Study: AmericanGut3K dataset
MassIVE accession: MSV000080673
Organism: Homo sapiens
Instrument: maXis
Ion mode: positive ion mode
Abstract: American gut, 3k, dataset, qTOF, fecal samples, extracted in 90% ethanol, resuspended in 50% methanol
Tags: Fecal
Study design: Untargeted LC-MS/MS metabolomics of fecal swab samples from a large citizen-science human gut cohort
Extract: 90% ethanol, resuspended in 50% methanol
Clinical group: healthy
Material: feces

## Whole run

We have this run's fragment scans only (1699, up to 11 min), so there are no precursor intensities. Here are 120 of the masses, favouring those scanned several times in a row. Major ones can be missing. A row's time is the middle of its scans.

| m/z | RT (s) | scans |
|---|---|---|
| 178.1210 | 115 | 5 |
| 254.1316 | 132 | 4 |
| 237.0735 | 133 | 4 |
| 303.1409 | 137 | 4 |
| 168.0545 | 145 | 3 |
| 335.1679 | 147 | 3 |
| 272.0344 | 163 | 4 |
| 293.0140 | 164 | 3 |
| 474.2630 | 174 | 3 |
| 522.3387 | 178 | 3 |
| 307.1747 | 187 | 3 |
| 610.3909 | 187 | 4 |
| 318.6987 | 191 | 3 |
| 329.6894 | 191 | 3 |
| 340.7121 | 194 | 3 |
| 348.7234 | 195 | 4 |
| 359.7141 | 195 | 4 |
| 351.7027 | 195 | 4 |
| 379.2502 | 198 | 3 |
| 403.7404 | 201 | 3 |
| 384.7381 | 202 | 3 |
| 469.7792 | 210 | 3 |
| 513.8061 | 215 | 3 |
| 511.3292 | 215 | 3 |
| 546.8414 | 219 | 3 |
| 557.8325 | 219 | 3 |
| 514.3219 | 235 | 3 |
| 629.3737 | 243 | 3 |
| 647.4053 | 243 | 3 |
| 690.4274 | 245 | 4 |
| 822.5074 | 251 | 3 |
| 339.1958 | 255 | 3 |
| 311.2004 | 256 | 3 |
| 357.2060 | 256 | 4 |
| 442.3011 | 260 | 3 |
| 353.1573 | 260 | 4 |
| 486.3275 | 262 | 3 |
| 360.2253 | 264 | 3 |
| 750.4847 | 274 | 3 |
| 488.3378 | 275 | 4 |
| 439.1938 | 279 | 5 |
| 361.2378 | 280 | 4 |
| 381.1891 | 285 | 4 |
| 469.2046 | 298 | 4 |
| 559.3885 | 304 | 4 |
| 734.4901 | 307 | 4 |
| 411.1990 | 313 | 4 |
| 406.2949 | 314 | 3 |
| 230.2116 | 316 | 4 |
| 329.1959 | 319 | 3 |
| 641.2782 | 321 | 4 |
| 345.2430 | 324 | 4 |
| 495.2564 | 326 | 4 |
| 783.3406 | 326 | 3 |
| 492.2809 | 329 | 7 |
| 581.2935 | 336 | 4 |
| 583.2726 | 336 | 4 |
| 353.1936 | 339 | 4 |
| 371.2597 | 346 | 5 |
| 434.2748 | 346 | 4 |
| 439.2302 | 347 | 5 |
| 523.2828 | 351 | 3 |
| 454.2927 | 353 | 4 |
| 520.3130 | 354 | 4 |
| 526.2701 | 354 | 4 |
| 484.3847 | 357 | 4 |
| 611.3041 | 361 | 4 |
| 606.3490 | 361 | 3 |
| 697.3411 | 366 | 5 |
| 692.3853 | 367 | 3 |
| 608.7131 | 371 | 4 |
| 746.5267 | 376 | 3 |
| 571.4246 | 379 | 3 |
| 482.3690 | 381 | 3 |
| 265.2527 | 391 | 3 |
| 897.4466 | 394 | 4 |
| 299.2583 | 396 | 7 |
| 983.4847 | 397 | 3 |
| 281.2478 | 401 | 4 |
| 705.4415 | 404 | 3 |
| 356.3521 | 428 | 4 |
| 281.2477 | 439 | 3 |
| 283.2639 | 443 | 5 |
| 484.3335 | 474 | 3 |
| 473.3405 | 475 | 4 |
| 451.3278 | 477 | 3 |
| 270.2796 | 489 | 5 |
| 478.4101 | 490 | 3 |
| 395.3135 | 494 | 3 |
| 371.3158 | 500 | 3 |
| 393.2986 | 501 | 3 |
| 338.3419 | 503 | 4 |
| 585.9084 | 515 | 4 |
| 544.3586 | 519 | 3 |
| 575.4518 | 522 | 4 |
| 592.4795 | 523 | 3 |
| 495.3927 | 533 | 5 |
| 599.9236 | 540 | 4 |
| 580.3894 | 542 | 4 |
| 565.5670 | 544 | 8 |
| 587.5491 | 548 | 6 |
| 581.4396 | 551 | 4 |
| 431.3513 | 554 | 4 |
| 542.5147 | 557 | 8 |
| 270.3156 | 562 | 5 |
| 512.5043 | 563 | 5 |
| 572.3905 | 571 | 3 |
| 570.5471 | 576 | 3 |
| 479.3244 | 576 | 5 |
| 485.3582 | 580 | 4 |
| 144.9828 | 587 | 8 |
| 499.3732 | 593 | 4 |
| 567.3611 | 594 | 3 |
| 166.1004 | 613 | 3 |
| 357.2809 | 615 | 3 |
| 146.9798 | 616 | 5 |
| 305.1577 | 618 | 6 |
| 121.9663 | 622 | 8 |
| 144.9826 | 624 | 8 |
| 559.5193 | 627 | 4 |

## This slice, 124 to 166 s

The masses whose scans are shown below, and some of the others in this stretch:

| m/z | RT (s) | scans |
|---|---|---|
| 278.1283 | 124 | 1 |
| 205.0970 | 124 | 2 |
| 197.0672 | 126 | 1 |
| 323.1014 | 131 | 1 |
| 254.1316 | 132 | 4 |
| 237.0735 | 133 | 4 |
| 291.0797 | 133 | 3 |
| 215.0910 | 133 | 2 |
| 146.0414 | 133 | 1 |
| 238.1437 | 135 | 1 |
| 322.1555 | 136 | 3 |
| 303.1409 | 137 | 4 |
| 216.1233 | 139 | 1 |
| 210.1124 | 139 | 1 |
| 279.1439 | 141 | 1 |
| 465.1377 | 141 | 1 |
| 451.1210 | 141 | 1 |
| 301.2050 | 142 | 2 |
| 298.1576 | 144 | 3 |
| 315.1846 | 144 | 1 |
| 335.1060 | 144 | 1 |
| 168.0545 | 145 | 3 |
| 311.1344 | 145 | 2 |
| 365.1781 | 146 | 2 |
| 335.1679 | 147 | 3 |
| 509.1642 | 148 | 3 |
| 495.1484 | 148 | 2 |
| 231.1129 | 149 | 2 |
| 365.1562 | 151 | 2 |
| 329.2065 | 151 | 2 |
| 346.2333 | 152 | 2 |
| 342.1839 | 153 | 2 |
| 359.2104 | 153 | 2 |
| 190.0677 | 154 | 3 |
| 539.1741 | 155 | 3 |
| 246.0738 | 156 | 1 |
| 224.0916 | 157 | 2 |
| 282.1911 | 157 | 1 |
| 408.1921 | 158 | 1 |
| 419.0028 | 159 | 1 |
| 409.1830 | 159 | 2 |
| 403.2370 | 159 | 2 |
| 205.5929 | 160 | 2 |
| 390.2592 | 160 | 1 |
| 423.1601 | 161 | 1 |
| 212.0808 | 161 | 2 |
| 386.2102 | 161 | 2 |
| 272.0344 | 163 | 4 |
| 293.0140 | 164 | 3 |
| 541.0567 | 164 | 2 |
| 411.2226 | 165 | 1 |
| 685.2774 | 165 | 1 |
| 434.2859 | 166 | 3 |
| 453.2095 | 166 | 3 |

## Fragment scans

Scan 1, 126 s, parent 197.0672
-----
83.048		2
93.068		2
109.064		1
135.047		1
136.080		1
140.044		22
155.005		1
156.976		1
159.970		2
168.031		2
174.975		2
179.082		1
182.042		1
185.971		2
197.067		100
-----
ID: [M+H]+ of C7H8N4O3; best candidate, uncertain: 1,7-dimethyluric acid, Cn1c(=O)[nH]c2[nH]c(=O)n(C)c2c1=O. (p = 0.56). Likely class: Imidazopyrimidines.
Possible structures for C7H8N4O3 [M+H]+ (probability): 1,7-dimethyluric acid, Cn1c(=O)[nH]c2[nH]c(=O)n(C)c2c1=O, p=0.56; 1,9-dimethyluric acid, Cn1c(=O)[nH]c2c([nH]c(=O)n2C)c1=O, p=0.14; other, p=0.30
Assigned peaks: 140.044 = C5H6N3O2+ (C2H3NO lost); 197.067 = C7H9N4O3+ (precursor)

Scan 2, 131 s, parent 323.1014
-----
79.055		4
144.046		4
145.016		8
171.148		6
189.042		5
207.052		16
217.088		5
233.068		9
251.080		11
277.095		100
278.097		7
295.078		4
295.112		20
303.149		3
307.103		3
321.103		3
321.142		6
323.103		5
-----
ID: Best ion formula, uncertain: C18H15N2O4+. A better scan would help confirm this. (p = 0.78).
Assigned peaks: 79.055 = C6H7+; 207.052 = C10H9NO4+•; 251.080 = C15H11N2O2+ (C3H4O2 lost); 277.095 = C17H13N2O2+ (CH2O2 lost); 323.103 = C18H15N2O4+ (precursor)

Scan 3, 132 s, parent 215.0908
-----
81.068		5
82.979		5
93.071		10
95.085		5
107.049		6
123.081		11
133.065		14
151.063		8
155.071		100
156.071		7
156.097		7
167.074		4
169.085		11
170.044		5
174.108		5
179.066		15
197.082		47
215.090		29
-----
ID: Ion C10H15O5+, likely [M+H]+ of C10H14O5; structure open. (p = 0.89).
Assigned peaks: 93.071 = C7H9+ (C3H6O5 lost); 95.085 = C7H11+ (C3H4O5 lost); 107.049 = C7H7O+ (C3H8O4 lost); 123.081 = C8H11O+ (C2H4O4 lost); 133.065 = C9H9O+; 155.071 = C8H11O3+ (C2H4O2 lost); 169.085 = C9H13O3+ (CH2O2 lost); 197.082 = C10H13O4+ (H2O lost); 215.090 = C10H15O5+ (precursor)

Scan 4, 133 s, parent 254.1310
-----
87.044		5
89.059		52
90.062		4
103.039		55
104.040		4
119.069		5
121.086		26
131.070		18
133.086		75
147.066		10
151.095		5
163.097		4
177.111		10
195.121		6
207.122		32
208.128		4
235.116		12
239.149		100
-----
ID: Unassigned.

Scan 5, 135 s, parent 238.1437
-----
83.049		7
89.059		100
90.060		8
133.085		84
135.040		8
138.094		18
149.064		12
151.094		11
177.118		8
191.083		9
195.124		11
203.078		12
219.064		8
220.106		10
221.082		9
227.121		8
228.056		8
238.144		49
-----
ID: Ion C13H20NO3+, likely [M+H]+ of C13H19NO3; structure open. (p = 0.79).
Assigned peaks: 83.049 = C5H7O+ (C8H13NO2 lost); 195.124 = C11H17NO2+•; 238.144 = C13H20NO3+ (precursor)

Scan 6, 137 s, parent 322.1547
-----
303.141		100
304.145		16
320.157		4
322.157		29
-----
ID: Best ion formula, uncertain: C19H20N3O2+. A better scan would help confirm this.

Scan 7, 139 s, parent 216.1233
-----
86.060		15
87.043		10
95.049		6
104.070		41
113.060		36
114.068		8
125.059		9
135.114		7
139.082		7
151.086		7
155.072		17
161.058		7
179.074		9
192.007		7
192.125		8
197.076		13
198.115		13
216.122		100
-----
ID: The ion is C10H18NO4+.

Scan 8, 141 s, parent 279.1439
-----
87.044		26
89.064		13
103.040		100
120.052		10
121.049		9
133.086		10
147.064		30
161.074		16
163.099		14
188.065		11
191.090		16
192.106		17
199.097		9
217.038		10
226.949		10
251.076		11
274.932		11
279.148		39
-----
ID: Ion C12H23O7+, likely [M+H]+ of C12H22O7; structure open. (p = 0.82).
Assigned peaks: 87.044 = C4H7O2+ (C8H16O5 lost); 103.040 = C4H7O3+ (C8H16O4 lost); 121.049 = C4H9O4+ (C8H14O3 lost); 147.064 = C6H11O4+ (C6H12O3 lost); 199.097 = C10H15O4+

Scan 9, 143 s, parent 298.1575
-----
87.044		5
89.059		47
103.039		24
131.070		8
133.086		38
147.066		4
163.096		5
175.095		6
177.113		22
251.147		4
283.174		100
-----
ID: Fragments with one fitting formula: 89.059 C4H9O2+, 87.044 C4H7O2+.

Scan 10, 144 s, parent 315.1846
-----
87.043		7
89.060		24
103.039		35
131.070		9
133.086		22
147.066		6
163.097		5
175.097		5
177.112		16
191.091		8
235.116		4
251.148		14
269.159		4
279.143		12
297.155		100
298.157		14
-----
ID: Probably not a sample metabolite as such: magnesium adduct ion, MgC15H31O3S+. (p = 0.50)

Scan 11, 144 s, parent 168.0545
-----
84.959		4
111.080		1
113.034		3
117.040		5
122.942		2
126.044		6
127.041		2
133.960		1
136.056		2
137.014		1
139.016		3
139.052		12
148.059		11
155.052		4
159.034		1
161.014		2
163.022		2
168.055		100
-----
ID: Mass differences fit C2H2O to 126.044.

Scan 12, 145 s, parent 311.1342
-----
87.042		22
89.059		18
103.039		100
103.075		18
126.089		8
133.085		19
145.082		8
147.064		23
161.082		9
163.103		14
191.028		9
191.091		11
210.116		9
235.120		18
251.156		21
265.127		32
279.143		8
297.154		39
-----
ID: Ion C12H23O9+, likely [M+H]+ of C12H22O9; structure open. (p = 0.75).
Assigned peaks: 89.059 = C4H9O2+; 103.039 = C4H7O3+; 103.075 = C5H11O2+; 191.091 = C8H15O5+ (C4H8O4 lost); 265.127 = C11H21O7+ (CH2O2 lost)

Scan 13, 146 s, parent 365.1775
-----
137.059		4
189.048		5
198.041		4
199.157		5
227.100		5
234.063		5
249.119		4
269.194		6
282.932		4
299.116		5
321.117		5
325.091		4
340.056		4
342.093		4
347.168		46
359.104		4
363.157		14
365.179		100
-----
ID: Best ion formula, uncertain: C21H22FN4O+. A better scan would help confirm this.

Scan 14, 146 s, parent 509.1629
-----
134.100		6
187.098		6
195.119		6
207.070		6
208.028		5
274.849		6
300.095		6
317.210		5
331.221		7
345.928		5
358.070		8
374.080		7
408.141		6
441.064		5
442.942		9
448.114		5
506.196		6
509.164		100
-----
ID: Best ion formula, uncertain: C22H30NaO12+. A better scan would help confirm this.

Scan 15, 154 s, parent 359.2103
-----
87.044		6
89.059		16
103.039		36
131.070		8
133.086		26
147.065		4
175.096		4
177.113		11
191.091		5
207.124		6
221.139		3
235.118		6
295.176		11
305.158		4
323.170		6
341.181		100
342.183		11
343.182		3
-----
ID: Probably not a sample metabolite as such: magnesium adduct ion, MgC17H35O4S+. (p = 0.81)

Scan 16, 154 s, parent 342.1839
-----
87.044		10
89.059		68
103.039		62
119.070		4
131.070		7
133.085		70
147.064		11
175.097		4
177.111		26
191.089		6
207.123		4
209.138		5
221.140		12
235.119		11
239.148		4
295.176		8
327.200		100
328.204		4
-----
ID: Probably not a sample metabolite as such: magnesium adduct ion, MgC18H28N3S+. (p = 0.64)

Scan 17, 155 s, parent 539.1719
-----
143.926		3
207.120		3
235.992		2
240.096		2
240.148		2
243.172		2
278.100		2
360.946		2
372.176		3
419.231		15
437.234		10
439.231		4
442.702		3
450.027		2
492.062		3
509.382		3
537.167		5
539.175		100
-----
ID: No annotation.

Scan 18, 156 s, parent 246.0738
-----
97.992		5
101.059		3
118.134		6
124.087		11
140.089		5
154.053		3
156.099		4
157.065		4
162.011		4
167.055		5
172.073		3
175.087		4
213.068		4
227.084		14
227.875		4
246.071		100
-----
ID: Mass differences fit C2H2O3 to 172.073.

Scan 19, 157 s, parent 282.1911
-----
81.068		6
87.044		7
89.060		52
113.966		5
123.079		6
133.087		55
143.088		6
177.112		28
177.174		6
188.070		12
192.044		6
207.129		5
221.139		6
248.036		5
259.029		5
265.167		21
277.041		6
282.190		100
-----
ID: Best ion formula, uncertain: C12H28NO6+.

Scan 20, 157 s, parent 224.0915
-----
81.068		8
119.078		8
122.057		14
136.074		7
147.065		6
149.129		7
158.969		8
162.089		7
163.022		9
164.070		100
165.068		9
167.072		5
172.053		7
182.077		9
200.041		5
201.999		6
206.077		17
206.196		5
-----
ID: Ion C11H14NO4+, likely [M+H]+ of C11H13NO4; structure open. A better scan would help confirm this. (p = 0.78).
Assigned peaks: 147.065 = C6H11O4+ (C5H3N lost); 164.070 = C9H10NO2+ (C2H4O2 lost)

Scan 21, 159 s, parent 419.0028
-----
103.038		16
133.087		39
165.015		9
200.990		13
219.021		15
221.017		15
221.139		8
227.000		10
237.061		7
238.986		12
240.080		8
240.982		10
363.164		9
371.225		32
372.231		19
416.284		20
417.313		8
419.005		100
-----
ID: Best ion formula, uncertain: C12H19Cl3NaO8+. A better scan would help confirm this.

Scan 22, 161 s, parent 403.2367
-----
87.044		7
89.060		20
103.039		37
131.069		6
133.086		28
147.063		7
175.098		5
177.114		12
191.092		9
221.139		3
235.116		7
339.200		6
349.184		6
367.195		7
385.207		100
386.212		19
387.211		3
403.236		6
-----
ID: Probably not a sample metabolite as such: magnesium adduct ion, MgC14H36N4O6Na+. (p = 0.73)

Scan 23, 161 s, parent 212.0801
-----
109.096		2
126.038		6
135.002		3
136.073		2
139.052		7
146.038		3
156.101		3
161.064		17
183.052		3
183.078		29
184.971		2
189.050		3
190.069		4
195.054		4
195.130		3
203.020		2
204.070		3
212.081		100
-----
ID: Mass differences fit NH3 to 195.054.

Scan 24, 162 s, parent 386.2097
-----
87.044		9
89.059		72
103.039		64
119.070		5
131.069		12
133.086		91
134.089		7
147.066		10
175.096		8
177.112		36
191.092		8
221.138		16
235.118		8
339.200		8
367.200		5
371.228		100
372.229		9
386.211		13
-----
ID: Probably not a sample metabolite as such: magnesium adduct ion, MgC13H34N2O9+. (p = 0.74)

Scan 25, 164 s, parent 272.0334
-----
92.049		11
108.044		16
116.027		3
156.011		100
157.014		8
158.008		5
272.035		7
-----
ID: Formula candidates: C9H10N3O5S+ 0.85. Top candidate: [M+H]+ of C9H9N3O5S. If C9H10N3O5S+: peaks explained: 158.008 C5H4NO5+, 156.011 C6H6NO2S+, 108.044 C6H6NO+, 92.049 C6H6N+.

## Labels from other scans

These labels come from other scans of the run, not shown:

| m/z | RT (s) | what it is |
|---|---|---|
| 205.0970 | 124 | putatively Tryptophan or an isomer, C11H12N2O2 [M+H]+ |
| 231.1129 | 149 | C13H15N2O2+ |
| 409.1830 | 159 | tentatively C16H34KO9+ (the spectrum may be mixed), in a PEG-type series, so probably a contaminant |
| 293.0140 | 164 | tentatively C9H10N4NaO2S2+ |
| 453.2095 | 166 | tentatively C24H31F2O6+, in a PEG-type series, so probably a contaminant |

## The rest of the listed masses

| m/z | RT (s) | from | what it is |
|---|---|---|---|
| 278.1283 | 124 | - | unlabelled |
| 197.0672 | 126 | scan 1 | tentatively 1,7-dimethyluric acid, C7H8N4O3 [M+H]+ |
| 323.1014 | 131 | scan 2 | tentatively C18H15N2O4+ |
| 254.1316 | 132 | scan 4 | unlabelled |
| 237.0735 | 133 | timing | probably [M+Na]+ of the molecule that gives 215.0910 (C10H14O5) |
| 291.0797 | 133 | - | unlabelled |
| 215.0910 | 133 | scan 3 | probably C10H14O5 [M+H]+ |
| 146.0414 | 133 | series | likely a PEG-type polymer or detergent, one of a series with steps of C2H4O |
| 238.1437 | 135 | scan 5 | probably C13H19NO3 [M+H]+ |
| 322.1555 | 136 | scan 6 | tentatively C19H20N3O2+ |
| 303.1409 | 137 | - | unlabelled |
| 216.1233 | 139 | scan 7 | probably C10H18NO4+ |
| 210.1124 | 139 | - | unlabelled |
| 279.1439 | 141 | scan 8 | probably C12H22O7 [M+H]+ |
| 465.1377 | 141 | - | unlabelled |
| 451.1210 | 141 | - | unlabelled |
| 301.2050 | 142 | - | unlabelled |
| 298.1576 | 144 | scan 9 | unlabelled |
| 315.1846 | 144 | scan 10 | probably a magnesium adduct ion, in a PEG-type series, so probably a contaminant |
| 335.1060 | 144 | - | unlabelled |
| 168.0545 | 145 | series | likely a PEG-type polymer or detergent, one of a series with steps of C2H4O |
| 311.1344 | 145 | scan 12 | probably C12H22O9 [M+H]+ |
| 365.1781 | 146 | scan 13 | tentatively C21H22FN4O+ |
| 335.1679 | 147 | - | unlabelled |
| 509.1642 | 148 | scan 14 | tentatively C22H30NaO12+ |
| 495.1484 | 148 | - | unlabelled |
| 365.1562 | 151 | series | likely a PEG-type polymer or detergent, one of a series with steps of C2H4O |
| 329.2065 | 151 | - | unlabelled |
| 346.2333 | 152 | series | likely a PEG-type polymer or detergent, one of a series with steps of C2H4O |
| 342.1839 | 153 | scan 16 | probably a magnesium adduct ion |
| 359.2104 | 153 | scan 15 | probably a magnesium adduct ion, in a PEG-type series, so probably a contaminant |
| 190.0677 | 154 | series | likely a PEG-type polymer or detergent, one of a series with steps of C2H4O |
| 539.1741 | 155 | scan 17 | unlabelled |
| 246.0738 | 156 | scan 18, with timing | probably [M+Na]+ of the molecule that gives 224.0916 (C11H13NO4) |
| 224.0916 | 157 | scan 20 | probably C11H13NO4 [M+H]+ |
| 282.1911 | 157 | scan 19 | tentatively C12H28NO6+ |
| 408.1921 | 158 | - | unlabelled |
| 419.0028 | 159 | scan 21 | tentatively C12H19Cl3NaO8+ |
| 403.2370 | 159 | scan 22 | probably a magnesium adduct ion, in a PEG-type series, so probably a contaminant |
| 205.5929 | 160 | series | likely a PEG-type polymer or detergent, one of a series with steps of C2H4O |
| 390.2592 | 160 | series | likely a PEG-type polymer or detergent, one of a series with steps of C2H4O |
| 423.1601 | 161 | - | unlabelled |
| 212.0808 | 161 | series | likely a PEG-type polymer or detergent, one of a series with steps of C2H4O |
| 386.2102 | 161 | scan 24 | probably a magnesium adduct ion |
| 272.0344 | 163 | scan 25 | unlabelled |
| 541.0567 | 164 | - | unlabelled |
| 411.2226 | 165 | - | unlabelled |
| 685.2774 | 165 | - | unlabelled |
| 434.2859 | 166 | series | likely a PEG-type polymer or detergent, one of a series with steps of C2H4O |

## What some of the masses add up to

- At 133 s, 2 masses probably come from one molecule, C10H14O5: 215.0910 [M+H]+ and 237.0735 [M+Na]+.
- At 157 s, 2 masses probably come from one molecule, C11H13NO4: 224.0916 [M+H]+ and 246.0738 [M+Na]+.